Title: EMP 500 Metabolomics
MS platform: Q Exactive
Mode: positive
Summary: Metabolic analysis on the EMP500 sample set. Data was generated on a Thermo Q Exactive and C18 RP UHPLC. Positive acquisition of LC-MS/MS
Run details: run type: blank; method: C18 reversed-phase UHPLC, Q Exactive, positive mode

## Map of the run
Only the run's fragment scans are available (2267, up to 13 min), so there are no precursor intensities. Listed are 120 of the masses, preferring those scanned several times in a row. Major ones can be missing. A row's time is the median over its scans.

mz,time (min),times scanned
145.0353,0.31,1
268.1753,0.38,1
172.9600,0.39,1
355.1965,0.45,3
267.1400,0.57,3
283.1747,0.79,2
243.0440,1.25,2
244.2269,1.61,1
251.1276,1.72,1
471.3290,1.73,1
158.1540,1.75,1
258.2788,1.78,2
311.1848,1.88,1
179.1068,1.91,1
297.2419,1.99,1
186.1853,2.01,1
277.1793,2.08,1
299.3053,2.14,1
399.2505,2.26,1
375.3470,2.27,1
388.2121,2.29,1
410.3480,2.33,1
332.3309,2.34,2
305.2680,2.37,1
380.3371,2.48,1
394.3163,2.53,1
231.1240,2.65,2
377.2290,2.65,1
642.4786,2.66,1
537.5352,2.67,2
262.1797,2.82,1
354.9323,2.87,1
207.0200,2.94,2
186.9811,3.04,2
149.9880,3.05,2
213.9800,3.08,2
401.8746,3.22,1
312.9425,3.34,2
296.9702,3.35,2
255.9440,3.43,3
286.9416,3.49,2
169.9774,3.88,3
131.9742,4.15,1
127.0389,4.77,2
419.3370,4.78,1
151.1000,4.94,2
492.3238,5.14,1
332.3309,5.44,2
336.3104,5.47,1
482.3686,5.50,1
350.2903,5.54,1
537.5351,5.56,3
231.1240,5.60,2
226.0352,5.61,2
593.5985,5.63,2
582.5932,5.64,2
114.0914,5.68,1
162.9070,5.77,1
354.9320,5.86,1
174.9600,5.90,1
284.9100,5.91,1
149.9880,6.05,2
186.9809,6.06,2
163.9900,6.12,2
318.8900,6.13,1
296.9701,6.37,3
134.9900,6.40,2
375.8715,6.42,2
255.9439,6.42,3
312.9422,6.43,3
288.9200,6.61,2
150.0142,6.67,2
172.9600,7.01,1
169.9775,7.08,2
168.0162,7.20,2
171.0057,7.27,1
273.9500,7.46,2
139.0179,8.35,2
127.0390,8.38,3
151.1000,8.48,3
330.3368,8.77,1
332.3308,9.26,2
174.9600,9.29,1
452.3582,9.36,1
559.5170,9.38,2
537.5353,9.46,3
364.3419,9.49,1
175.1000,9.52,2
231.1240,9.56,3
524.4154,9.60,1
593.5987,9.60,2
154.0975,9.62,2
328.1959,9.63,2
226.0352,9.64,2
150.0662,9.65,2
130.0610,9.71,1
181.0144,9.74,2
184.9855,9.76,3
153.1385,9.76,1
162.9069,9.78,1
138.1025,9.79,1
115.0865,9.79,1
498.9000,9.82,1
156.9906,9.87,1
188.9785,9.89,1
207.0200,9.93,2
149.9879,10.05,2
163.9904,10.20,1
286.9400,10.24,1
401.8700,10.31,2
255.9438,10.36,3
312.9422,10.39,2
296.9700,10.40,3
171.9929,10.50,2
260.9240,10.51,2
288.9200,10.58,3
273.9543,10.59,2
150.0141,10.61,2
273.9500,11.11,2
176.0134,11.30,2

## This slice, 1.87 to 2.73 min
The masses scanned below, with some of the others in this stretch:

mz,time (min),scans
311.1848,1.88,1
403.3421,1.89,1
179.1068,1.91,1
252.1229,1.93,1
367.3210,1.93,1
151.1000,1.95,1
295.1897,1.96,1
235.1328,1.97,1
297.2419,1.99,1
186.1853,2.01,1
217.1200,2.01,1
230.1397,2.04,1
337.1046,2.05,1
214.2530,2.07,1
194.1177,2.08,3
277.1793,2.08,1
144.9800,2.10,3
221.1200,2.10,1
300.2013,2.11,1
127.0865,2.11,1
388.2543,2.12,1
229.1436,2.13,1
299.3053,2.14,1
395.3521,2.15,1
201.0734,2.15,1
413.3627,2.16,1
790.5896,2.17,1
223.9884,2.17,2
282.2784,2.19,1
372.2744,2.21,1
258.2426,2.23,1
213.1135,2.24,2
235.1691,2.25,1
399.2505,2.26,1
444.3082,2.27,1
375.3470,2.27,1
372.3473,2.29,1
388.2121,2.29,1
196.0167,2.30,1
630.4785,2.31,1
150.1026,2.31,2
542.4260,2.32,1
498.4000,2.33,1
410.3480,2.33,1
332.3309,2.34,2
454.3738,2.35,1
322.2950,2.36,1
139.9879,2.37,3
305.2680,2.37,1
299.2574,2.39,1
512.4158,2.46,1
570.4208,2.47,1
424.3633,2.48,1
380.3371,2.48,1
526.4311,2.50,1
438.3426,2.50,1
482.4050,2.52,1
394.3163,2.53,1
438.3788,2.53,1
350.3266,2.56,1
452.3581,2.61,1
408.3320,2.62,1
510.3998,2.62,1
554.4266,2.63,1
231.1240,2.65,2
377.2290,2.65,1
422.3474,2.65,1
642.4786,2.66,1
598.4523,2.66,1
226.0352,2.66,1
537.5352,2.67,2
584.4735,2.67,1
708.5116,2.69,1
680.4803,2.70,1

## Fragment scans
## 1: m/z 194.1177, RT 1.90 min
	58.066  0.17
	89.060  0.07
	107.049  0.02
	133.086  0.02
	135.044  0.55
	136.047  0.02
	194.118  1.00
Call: [M]+ of C11H16NO2; best candidate, uncertain: (4-carboxyphenyl)methyl-trimethylazanium, C[N+](C)(C)Cc1ccc(C(=O)O)cc1. Confidence 0.57.
Peaks:
m/z 58.066 C3H8N+
m/z 107.049 C7H7O+ (C4H9NO lost)
m/z 135.044 C8H7O2+ (C3H9N lost)
m/z 194.118 C11H16NO2+ (precursor)
Possible structures for C11H16NO2 [M]+ (probability):
(4-carboxyphenyl)methyl-trimethylazanium, C[N+](C)(C)Cc1ccc(C(=O)O)cc1 0.57
(3-carboxyphenyl)methyl-trimethylazanium, C[N+](C)(C)Cc1cccc(C(=O)O)c1 0.06
not listed 0.37

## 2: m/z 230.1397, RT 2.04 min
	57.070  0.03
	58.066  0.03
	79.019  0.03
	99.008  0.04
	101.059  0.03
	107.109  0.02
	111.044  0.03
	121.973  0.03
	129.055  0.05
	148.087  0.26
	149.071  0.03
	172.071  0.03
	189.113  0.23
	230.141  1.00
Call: Best ion formula, uncertain: C12H16N5+. Confidence 0.61.
Peaks:
m/z 57.070 C4H9+
m/z 58.066 C3H8N+
m/z 148.087 C8H10N3+ (C4H6N2 lost)
m/z 149.071 C6H7N5+•
m/z 189.113 C10H13N4+ (C2H3N lost)
m/z 230.141 C12H16N5+ (precursor)

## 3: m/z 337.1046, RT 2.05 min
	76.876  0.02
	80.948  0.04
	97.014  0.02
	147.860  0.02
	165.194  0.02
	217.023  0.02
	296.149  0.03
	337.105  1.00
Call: Ion formula C18H18NaO5+; adduct and structure open. Another ion of the same compound would help confirm this.

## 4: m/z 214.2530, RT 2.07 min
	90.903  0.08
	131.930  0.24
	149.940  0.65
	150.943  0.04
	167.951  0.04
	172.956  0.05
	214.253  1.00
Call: Best ion formula, uncertain: C14H32N+.

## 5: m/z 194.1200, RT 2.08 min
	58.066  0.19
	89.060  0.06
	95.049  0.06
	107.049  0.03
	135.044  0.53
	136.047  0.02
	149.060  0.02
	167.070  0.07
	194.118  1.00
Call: Likely formula C11H15NO2 ([M+H]+, ion C11H16NO2+). Confidence 0.82.
Peaks:
m/z 58.066 C3H8N+
m/z 95.049 C6H7O+ (C5H9NO lost)
m/z 107.049 C7H7O+ (C4H9NO lost)
m/z 135.044 C8H7O2+ (C3H9N lost)
m/z 149.060 C9H9O2+ (C2H7N lost)
m/z 194.118 C11H16NO2+ (precursor)
Possible structures for C11H15NO2 [M+H]+ (probability):
Butyl 4-aminobenzoate, CCCCOC(=O)c1ccc(N)cc1 0.20
pentyl pyridine-4-carboxylate, CCCCCOC(=O)c1ccncc1 0.04
not listed 0.76

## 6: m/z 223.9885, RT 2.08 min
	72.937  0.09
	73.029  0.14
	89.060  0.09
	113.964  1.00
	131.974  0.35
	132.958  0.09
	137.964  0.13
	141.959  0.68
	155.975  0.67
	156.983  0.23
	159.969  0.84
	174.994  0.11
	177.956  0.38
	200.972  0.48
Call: Reads as inorganic or metal-containing ion. Confidence 0.80.

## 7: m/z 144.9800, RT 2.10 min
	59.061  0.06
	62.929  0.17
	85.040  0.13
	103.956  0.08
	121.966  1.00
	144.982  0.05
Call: No confident match or formula.

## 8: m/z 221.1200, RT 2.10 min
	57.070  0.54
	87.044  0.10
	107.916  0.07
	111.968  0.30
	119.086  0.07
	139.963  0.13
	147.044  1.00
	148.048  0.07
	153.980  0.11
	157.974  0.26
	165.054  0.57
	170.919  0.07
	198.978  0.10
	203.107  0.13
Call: By mass alone: 87.044 C4H7O2+, 57.070 C4H9+.

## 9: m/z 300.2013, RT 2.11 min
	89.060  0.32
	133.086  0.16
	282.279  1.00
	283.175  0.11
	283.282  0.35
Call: Ion formula C12H30NO7+; adduct and structure open. Much of the strong signal is not assigned to this ion.

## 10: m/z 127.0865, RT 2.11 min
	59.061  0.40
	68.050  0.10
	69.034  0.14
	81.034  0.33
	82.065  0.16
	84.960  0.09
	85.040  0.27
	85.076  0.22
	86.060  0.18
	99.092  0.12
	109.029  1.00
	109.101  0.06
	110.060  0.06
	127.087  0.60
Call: Likely formula C6H10N2O ([M+H]+, ion C6H11N2O+). Confidence 0.91.
Peaks:
m/z 59.061 C2H7N2+ (C4H4O lost)
m/z 68.050 C4H6N+ (C2H5NO lost)
m/z 69.034 C4H5O+ (C2H6N2 lost)
m/z 81.034 C5H5O+ (CH6N2 lost)
m/z 82.065 C5H8N+ (CH3NO lost)
m/z 85.040 C3H5N2O+ (C3H6 lost)
m/z 85.076 C4H9N2+ (C2H2O lost)
m/z 86.060 C4H8NO+ (C2H3N lost)
m/z 99.092 C5H11N2+ (CO lost)
m/z 110.060 C6H8NO+ (NH3 lost)
m/z 127.087 C6H11N2O+ (precursor)
Possible structures for C6H10N2O [M+H]+ (probability):
2,4-dimethyl-4,5-dihydro-1H-pyrimidin-6-one, CC1=NC(C)CC(=O)N1 0.32
2,5-dimethyl-4,5-dihydro-1H-pyrimidin-6-one, CC1=NCC(C)C(=O)N1 0.12
2-methyl-1,4,5,6-tetrahydro-1,3-diazepin-7-one, CC1=NCCCC(=O)N1 0.05
not listed 0.51

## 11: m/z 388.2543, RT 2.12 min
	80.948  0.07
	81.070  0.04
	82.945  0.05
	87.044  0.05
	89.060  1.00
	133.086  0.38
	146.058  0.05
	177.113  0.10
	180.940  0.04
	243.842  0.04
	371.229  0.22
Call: Likely Octaethylene glycol, OCCOCCOCCOCCOCCOCCOCCOCCO (C16H34O9, [M+NH4]+). Confidence 0.89.
Peaks:
m/z 81.070 C6H9+
m/z 87.044 C4H7O2+
m/z 89.060 C4H9O2+
m/z 133.086 C6H13O3+
m/z 177.113 C8H17O4+
m/z 371.229 C16H35O9+ (NH3 lost)
Possible structures for C16H34O9 [M+NH4]+ (probability):
Octaethylene glycol, OCCOCCOCCOCCOCCOCCOCCOCCO 0.89
not listed 0.11

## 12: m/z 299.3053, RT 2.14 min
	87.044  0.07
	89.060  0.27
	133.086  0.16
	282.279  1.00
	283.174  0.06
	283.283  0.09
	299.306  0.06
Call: Likely formula C18H38N2O ([M+H]+, ion C18H39N2O+). Confidence 0.84.
Peaks:
m/z 282.279 C18H36NO+ (NH3 lost)
m/z 299.306 C18H39N2O+ (precursor)
Possible structures for C18H38N2O [M+H]+ (probability):
N-(2-aminoethyl)hexadecanamide, CCCCCCCCCCCCCCCC(=O)NCCN 0.27
CCCCCCCCCCCCCCC(=O)NCCCN (in silico) 0.08
not listed 0.65

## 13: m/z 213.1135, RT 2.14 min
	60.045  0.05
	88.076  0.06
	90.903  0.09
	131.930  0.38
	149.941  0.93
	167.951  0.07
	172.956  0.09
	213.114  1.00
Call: Reads as inorganic or metal-containing ion. Confidence 0.80.

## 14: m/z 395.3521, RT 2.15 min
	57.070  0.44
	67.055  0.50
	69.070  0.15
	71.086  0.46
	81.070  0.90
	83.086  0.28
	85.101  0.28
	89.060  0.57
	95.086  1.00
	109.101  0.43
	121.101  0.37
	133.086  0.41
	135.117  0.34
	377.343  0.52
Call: Ion formula C25H47O3+; adduct and structure open. Confidence 0.98.
Peaks:
m/z 57.070 C4H9+
m/z 67.055 C5H7+
m/z 69.070 C5H9+
m/z 71.086 C5H11+
m/z 81.070 C6H9+
m/z 83.086 C6H11+
m/z 85.101 C6H13+
m/z 95.086 C7H11+
m/z 109.101 C8H13+
m/z 121.101 C9H13+
m/z 135.117 C10H15+
m/z 377.343 C25H45O2+ (H2O lost)

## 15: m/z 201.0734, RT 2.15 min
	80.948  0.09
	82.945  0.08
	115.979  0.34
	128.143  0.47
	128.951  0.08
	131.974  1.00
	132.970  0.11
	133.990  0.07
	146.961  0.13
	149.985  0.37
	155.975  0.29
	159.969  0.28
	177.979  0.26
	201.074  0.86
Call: Reads as inorganic or metal-containing ion. Confidence 0.80.

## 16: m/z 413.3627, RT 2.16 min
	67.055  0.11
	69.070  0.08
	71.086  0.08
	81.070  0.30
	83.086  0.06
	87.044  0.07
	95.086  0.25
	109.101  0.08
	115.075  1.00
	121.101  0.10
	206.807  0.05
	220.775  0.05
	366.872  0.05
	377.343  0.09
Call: Likely formula C25H48O4 ([M+H]+, ion C25H49O4+). Confidence 0.95.
Peaks:
m/z 67.055 C5H7+
m/z 69.070 C5H9+
m/z 71.086 C5H11+
m/z 81.070 C6H9+
m/z 83.086 C6H11+
m/z 87.044 C4H7O2+
m/z 95.086 C7H11+
m/z 109.101 C8H13+
m/z 115.075 C6H11O2+
m/z 121.101 C9H13+
m/z 377.343 C25H45O2+ (2 H2O lost)

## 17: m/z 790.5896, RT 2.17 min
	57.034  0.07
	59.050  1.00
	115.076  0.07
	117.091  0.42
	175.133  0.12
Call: Likely CC(O)COC(C)COC(C)COC(C)COC(C)COC(C)COC(C)COC(C)COC(C)COC(C)COC(C)COC(C)COC(C)CO (C39H80O14, [M+NH4]+). Confidence 0.77.
Peaks:
m/z 57.034 C3H5O+
m/z 59.050 C3H7O+
m/z 115.076 C6H11O2+
m/z 117.091 C6H13O2+
m/z 175.133 C9H19O3+
Possible structures for C39H80O14 [M+NH4]+ (probability):
CC(O)COC(C)COC(C)COC(C)COC(C)COC(C)COC(C)COC(C)COC(C)COC(C)COC(C)COC(C)COC(C)CO 0.77
not listed 0.23

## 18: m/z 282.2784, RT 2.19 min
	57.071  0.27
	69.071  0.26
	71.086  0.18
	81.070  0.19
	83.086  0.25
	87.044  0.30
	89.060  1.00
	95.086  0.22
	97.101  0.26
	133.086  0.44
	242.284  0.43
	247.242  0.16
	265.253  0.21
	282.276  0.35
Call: Appears at about the same time as scan 12, and the two masses fit one molecule, C18H38N2O, as [M+H]+ there and [M+H-NH3]+ here. The ion is then C18H36NO+.
Peaks:
m/z 57.071 C4H9+
m/z 69.071 C5H9+
m/z 71.086 C5H11+
m/z 81.070 C6H9+
m/z 83.086 C6H11+
m/z 95.086 C7H11+
m/z 97.101 C7H13+
m/z 247.242 C18H31+ (H2O + NH3 lost)
m/z 265.253 C18H33O+ (NH3 lost)

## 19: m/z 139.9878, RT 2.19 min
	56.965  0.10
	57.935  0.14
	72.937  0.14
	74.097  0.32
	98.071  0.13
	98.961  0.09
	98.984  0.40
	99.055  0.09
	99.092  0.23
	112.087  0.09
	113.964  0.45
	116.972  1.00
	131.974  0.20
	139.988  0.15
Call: Reads as inorganic or metal-containing ion. This scan alone may not settle the call. Confidence 0.78.

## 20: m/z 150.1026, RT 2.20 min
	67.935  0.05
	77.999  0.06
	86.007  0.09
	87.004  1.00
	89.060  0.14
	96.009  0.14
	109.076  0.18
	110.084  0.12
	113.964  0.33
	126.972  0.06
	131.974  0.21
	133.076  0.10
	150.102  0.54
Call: Best ion formula, uncertain: C8H12N3+. This spectrum alone may not be enough to confirm it. Much of the strong signal is not assigned to this ion.

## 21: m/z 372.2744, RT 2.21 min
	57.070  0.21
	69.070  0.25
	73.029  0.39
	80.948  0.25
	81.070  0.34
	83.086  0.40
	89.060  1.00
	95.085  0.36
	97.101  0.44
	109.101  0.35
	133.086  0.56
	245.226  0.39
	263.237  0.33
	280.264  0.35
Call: Best ion formula, uncertain: C20H38NO5+. Confidence 0.84.
Peaks:
m/z 57.070 C4H9+
m/z 69.070 C5H9+
m/z 73.029 C3H5O2+
m/z 81.070 C6H9+
m/z 83.086 C6H11+
m/z 95.085 C7H11+
m/z 97.101 C7H13+
m/z 109.101 C8H13+
m/z 245.226 C18H29+
m/z 263.237 C18H31O+
m/z 280.264 C18H34NO+ (C2H4O4 lost)

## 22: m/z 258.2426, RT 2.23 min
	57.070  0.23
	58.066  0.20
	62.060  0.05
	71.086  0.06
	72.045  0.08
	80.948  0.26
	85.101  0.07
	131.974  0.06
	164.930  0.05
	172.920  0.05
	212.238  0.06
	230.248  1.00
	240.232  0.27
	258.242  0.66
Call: Likely formula C15H31NO2 ([M+H]+, ion C15H32NO2+). Confidence 0.90.
Peaks:
m/z 57.070 C4H9+
m/z 58.066 C3H8N+
m/z 62.060 C2H8NO+
m/z 71.086 C5H11+
m/z 72.045 C3H6NO+
m/z 85.101 C6H13+
m/z 212.238 C14H30N+ (CH2O2 lost)
m/z 230.248 C14H32NO+ (CO lost)
m/z 240.232 C15H30NO+ (H2O lost)
m/z 258.242 C15H32NO2+ (precursor)
Possible structures for C15H31NO2 [M+H]+ (probability):
CCCCCCCCCCCCN(C=O)CCO (in silico) 0.20
not listed 0.80

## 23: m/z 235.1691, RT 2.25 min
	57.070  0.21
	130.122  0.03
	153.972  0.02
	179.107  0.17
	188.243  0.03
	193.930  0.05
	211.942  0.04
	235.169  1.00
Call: [M+H]+ of C15H22O2; best candidate, uncertain: 3,5-Ditert-butyl-4-hydroxybenzaldehyde, CC(C)(C)c1cc(C=O)cc(C(C)(C)C)c1O. Confidence 0.53.
Peaks:
m/z 57.070 C4H9+
m/z 179.107 C11H15O2+ (C4H8 lost)
m/z 235.169 C15H23O2+ (precursor)
Possible structures for C15H22O2 [M+H]+ (probability):
3,5-Ditert-butyl-4-hydroxybenzaldehyde, CC(C)(C)c1cc(C=O)cc(C(C)(C)C)c1O 0.53
3,5-Di-tert-butylsalicylaldehyde, CC(C)(C)c1cc(C=O)c(O)c(C(C)(C)C)c1 0.09
not listed 0.38

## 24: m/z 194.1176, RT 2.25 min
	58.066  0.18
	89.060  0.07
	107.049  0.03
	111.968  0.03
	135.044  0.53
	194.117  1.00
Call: [M]+ of C11H16NO2; best candidate, uncertain: (4-carboxyphenyl)methyl-trimethylazanium, C[N+](C)(C)Cc1ccc(C(=O)O)cc1. Confidence 0.57.
Peaks:
m/z 58.066 C3H8N+
m/z 107.049 C7H7O+ (C4H9NO lost)
m/z 135.044 C8H7O2+ (C3H9N lost)
m/z 194.117 C11H16NO2+ (precursor)
Possible structures for C11H16NO2 [M]+ (probability):
(4-carboxyphenyl)methyl-trimethylazanium, C[N+](C)(C)Cc1ccc(C(=O)O)cc1 0.57
(3-carboxyphenyl)methyl-trimethylazanium, C[N+](C)(C)Cc1cccc(C(=O)O)c1 0.06
not listed 0.37

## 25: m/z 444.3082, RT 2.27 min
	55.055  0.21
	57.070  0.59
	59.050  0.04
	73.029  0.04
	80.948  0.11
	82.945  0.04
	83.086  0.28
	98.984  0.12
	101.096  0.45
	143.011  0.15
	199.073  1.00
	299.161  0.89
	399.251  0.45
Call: Likely formula C20H43O7P ([M+NH4]+, ion C20H47NO7P+). Confidence 0.88.
Peaks:
m/z 55.055 C4H7+
m/z 57.070 C4H9+
m/z 59.050 C3H7O+
m/z 73.029 C3H5O2+
m/z 83.086 C6H11+
m/z 98.984 H4O4P+
m/z 101.096 C6H13O+
m/z 143.011 C2H8O5P+
m/z 199.073 C6H16O5P+
m/z 299.161 C12H28O6P+
m/z 399.251 C18H40O7P+ (C2H7N lost)

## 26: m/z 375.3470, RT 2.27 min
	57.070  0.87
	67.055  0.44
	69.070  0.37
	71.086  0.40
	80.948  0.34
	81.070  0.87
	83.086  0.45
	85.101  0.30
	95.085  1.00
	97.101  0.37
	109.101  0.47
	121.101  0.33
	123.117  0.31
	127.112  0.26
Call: Likely formula C22H46O4 ([M+H]+, ion C22H47O4+). Confidence 0.91.
Peaks:
m/z 57.070 C4H9+
m/z 67.055 C5H7+
m/z 69.070 C5H9+
m/z 71.086 C5H11+
m/z 81.070 C6H9+
m/z 83.086 C6H11+
m/z 85.101 C6H13+
m/z 95.085 C7H11+
m/z 97.101 C7H13+
m/z 109.101 C8H13+
m/z 121.101 C9H13+
m/z 123.117 C9H15+
m/z 127.112 C8H15O+

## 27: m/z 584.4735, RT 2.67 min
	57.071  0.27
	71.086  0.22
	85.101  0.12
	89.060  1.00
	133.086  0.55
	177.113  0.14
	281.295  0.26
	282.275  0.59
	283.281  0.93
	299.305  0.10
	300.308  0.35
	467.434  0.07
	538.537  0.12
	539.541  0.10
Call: By mass alone: 89.060 C4H9O2+, 85.101 C6H13+, 71.086 C5H11+, 57.071 C4H9+. Commonly read as 89.060 (polyethylene glycol unit), though other structures fit.

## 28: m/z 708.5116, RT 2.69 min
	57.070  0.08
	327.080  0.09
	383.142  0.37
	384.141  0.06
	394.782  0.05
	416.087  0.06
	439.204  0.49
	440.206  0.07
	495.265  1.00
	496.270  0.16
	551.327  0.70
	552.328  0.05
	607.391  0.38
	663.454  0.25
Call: Losses from the precursor: C2H7N to 663.454. By mass alone: 57.070 C4H9+.

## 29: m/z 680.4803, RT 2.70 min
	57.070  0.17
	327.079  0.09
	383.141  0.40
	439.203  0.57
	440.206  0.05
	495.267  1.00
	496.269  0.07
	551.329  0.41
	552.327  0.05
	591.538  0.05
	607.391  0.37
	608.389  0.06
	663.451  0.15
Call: Likely Tris(2,4-di-tert-butylphenyl)phosphate, CC(C)(C)c1ccc(OP(=O)(Oc2ccc(C(C)(C)C)cc2C(C)(C)C)Oc2ccc(C(C)(C)C)cc2C(C)(C)C)c(C(C)(C)C)c1 (C42H63O4P, [M+NH4]+). Confidence 0.86.
Peaks:
m/z 57.070 C4H9+
m/z 383.141 C22H24O4P+
m/z 439.203 C26H32O4P+
m/z 495.267 C30H40O4P+
m/z 551.329 C34H48O4P+
m/z 552.327 C33H47NO4P+
m/z 607.391 C38H56O4P+ (C4H11N lost)
m/z 608.389 C37H55NO4P+ (C5H12 lost)
m/z 663.451 C42H64O4P+ (NH3 lost)
Possible structures for C42H63O4P [M+NH4]+ (probability):
Tris(2,4-di-tert-butylphenyl)phosphate, CC(C)(C)c1ccc(OP(=O)(Oc2ccc(C(C)(C)C)cc2C(C)(C)C)Oc2ccc(C(C)(C)C)cc2C(C)(C)C)c(C(C)(C)C)c1 0.86
not listed 0.14

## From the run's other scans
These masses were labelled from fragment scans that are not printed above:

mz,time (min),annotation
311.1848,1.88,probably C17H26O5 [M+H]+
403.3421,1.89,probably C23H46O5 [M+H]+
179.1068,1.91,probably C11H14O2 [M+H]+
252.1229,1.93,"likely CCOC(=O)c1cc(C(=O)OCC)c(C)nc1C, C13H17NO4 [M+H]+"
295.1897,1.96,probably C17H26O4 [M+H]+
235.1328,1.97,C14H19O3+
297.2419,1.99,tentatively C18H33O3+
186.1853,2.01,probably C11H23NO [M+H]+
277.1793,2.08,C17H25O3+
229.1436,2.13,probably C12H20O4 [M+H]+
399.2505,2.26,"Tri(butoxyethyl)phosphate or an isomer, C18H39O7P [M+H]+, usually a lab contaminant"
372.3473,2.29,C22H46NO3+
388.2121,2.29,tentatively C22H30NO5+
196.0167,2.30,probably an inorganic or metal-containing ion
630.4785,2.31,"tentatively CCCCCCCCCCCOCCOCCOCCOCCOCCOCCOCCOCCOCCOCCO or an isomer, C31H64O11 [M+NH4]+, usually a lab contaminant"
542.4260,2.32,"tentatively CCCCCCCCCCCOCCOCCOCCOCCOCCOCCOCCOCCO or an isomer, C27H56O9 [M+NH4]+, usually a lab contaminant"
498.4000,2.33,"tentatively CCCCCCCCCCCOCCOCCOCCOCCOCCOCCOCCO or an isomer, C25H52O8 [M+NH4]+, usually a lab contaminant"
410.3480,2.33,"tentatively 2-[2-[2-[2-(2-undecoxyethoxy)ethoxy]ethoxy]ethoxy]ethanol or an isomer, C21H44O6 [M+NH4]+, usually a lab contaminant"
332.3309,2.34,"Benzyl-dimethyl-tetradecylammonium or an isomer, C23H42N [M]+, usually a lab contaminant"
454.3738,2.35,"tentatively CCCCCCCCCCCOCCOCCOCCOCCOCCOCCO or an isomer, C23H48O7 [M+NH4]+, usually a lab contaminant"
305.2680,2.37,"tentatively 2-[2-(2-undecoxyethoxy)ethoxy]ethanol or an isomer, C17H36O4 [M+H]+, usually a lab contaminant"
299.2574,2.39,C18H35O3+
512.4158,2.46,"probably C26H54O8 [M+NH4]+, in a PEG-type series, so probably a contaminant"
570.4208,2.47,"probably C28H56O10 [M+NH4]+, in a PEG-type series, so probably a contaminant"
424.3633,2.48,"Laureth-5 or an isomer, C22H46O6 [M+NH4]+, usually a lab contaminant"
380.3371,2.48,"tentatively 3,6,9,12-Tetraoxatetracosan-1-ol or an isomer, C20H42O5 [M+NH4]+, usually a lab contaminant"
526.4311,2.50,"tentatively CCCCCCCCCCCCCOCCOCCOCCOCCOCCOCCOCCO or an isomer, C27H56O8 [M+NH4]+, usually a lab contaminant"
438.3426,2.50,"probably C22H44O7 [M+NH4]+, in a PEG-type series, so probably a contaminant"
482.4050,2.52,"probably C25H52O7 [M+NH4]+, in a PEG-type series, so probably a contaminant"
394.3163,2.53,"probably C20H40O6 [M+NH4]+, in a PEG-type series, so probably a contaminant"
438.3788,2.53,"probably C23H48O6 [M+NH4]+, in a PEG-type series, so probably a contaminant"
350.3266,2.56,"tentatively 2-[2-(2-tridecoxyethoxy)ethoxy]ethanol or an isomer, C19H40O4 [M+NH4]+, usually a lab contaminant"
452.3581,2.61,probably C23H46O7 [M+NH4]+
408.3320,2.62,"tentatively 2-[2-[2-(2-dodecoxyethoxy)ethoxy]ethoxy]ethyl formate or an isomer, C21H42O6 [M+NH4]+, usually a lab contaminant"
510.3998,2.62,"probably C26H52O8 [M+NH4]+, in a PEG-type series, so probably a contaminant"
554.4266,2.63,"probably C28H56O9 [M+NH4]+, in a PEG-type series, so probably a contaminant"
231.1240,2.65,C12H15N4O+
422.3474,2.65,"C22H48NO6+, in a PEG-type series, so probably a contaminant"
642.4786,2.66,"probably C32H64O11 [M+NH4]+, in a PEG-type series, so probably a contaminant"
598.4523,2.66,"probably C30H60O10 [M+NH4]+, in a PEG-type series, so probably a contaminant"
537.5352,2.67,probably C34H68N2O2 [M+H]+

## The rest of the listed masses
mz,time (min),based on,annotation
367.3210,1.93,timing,probably [M+H-2H2O]+ of the molecule that gives 403.3421 (C23H46O5)
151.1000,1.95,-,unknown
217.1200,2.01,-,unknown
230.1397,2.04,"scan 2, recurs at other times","tentatively C12H16N5+ (perhaps background, or a peak's tail)"
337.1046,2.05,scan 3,probably C18H18NaO5+
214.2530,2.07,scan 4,tentatively C14H32N+
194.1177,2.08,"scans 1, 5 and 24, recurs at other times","tentatively (4-carboxyphenyl)methyl-trimethylazanium, C11H16NO2 [M]+, usually a lab contaminant (perhaps background, or a peak's tail)"
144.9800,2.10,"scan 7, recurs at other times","unknown (perhaps background, or a peak's tail)"
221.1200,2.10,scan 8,unknown
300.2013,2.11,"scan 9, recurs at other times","probably C12H30NO7+ (the spectrum may be mixed) (perhaps background, or a peak's tail)"
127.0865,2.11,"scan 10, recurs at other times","probably C6H10N2O [M+H]+ (perhaps background, or a peak's tail)"
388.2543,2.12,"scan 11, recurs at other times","likely Octaethylene glycol, C16H34O9 [M+NH4]+, usually a lab contaminant (perhaps background, or a peak's tail)"
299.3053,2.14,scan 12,probably C18H38N2O [M+H]+
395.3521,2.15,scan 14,C25H47O3+
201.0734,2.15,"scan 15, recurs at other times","probably an inorganic or metal-containing ion (perhaps background, or a peak's tail)"
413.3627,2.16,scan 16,probably C25H48O4 [M+H]+
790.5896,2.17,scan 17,"likely CC(O)COC(C)COC(C)COC(C)COC(C)COC(C)COC(C)COC(C)COC(C)COC(C)COC(C)COC(C)COC(C)CO, C39H80O14 [M+NH4]+, usually a lab contaminant"
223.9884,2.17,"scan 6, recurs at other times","probably an inorganic or metal-containing ion (perhaps background, or a peak's tail)"
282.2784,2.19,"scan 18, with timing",probably [M+H-NH3]+ of the molecule that gives 299.3053 (C18H38N2O)
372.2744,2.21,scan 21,tentatively C20H38NO5+
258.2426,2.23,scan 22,probably C15H31NO2 [M+H]+
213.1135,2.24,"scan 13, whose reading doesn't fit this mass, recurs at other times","unknown (perhaps background, or a peak's tail)"
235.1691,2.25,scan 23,"tentatively 3,5-Ditert-butyl-4-hydroxybenzaldehyde, C15H22O2 [M+H]+, usually a lab contaminant"
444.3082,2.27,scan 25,probably C20H43O7P [M+NH4]+
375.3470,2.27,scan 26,probably C22H46O4 [M+H]+
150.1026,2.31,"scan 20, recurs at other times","tentatively C8H12N3+ (the spectrum may be mixed) (perhaps background, or a peak's tail)"
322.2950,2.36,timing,"probably [M+NH4]+ of the molecule that gives 305.2680 (tentatively 2-[2-(2-undecoxyethoxy)ethoxy]ethanol or an isomer), usually a lab contaminant"
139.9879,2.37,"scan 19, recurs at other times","probably an inorganic or metal-containing ion (perhaps background, or a peak's tail)"
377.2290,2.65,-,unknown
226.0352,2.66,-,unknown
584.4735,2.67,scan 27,unknown
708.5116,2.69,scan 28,unknown
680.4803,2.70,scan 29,"likely Tris(2,4-di-tert-butylphenyl)phosphate, C42H63O4P [M+NH4]+, usually a lab contaminant"

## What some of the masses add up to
- At 1.89 min, 2 masses probably come from one molecule, C23H46O5: 403.3421 [M+H]+ and 367.3210 [M+H-2H2O]+.
- At 2.14 min, 2 masses probably come from one molecule, C18H38N2O: 299.3053 [M+H]+ and 282.2784 [M+H-NH3]+.
- At 2.37 min, 2 masses probably come from one molecule, tentatively 2-[2-(2-undecoxyethoxy)ethoxy]ethanol or an isomer (C17H36O4), usually a lab contaminant: 305.2680 [M+H]+ and 322.2950 [M+NH4]+.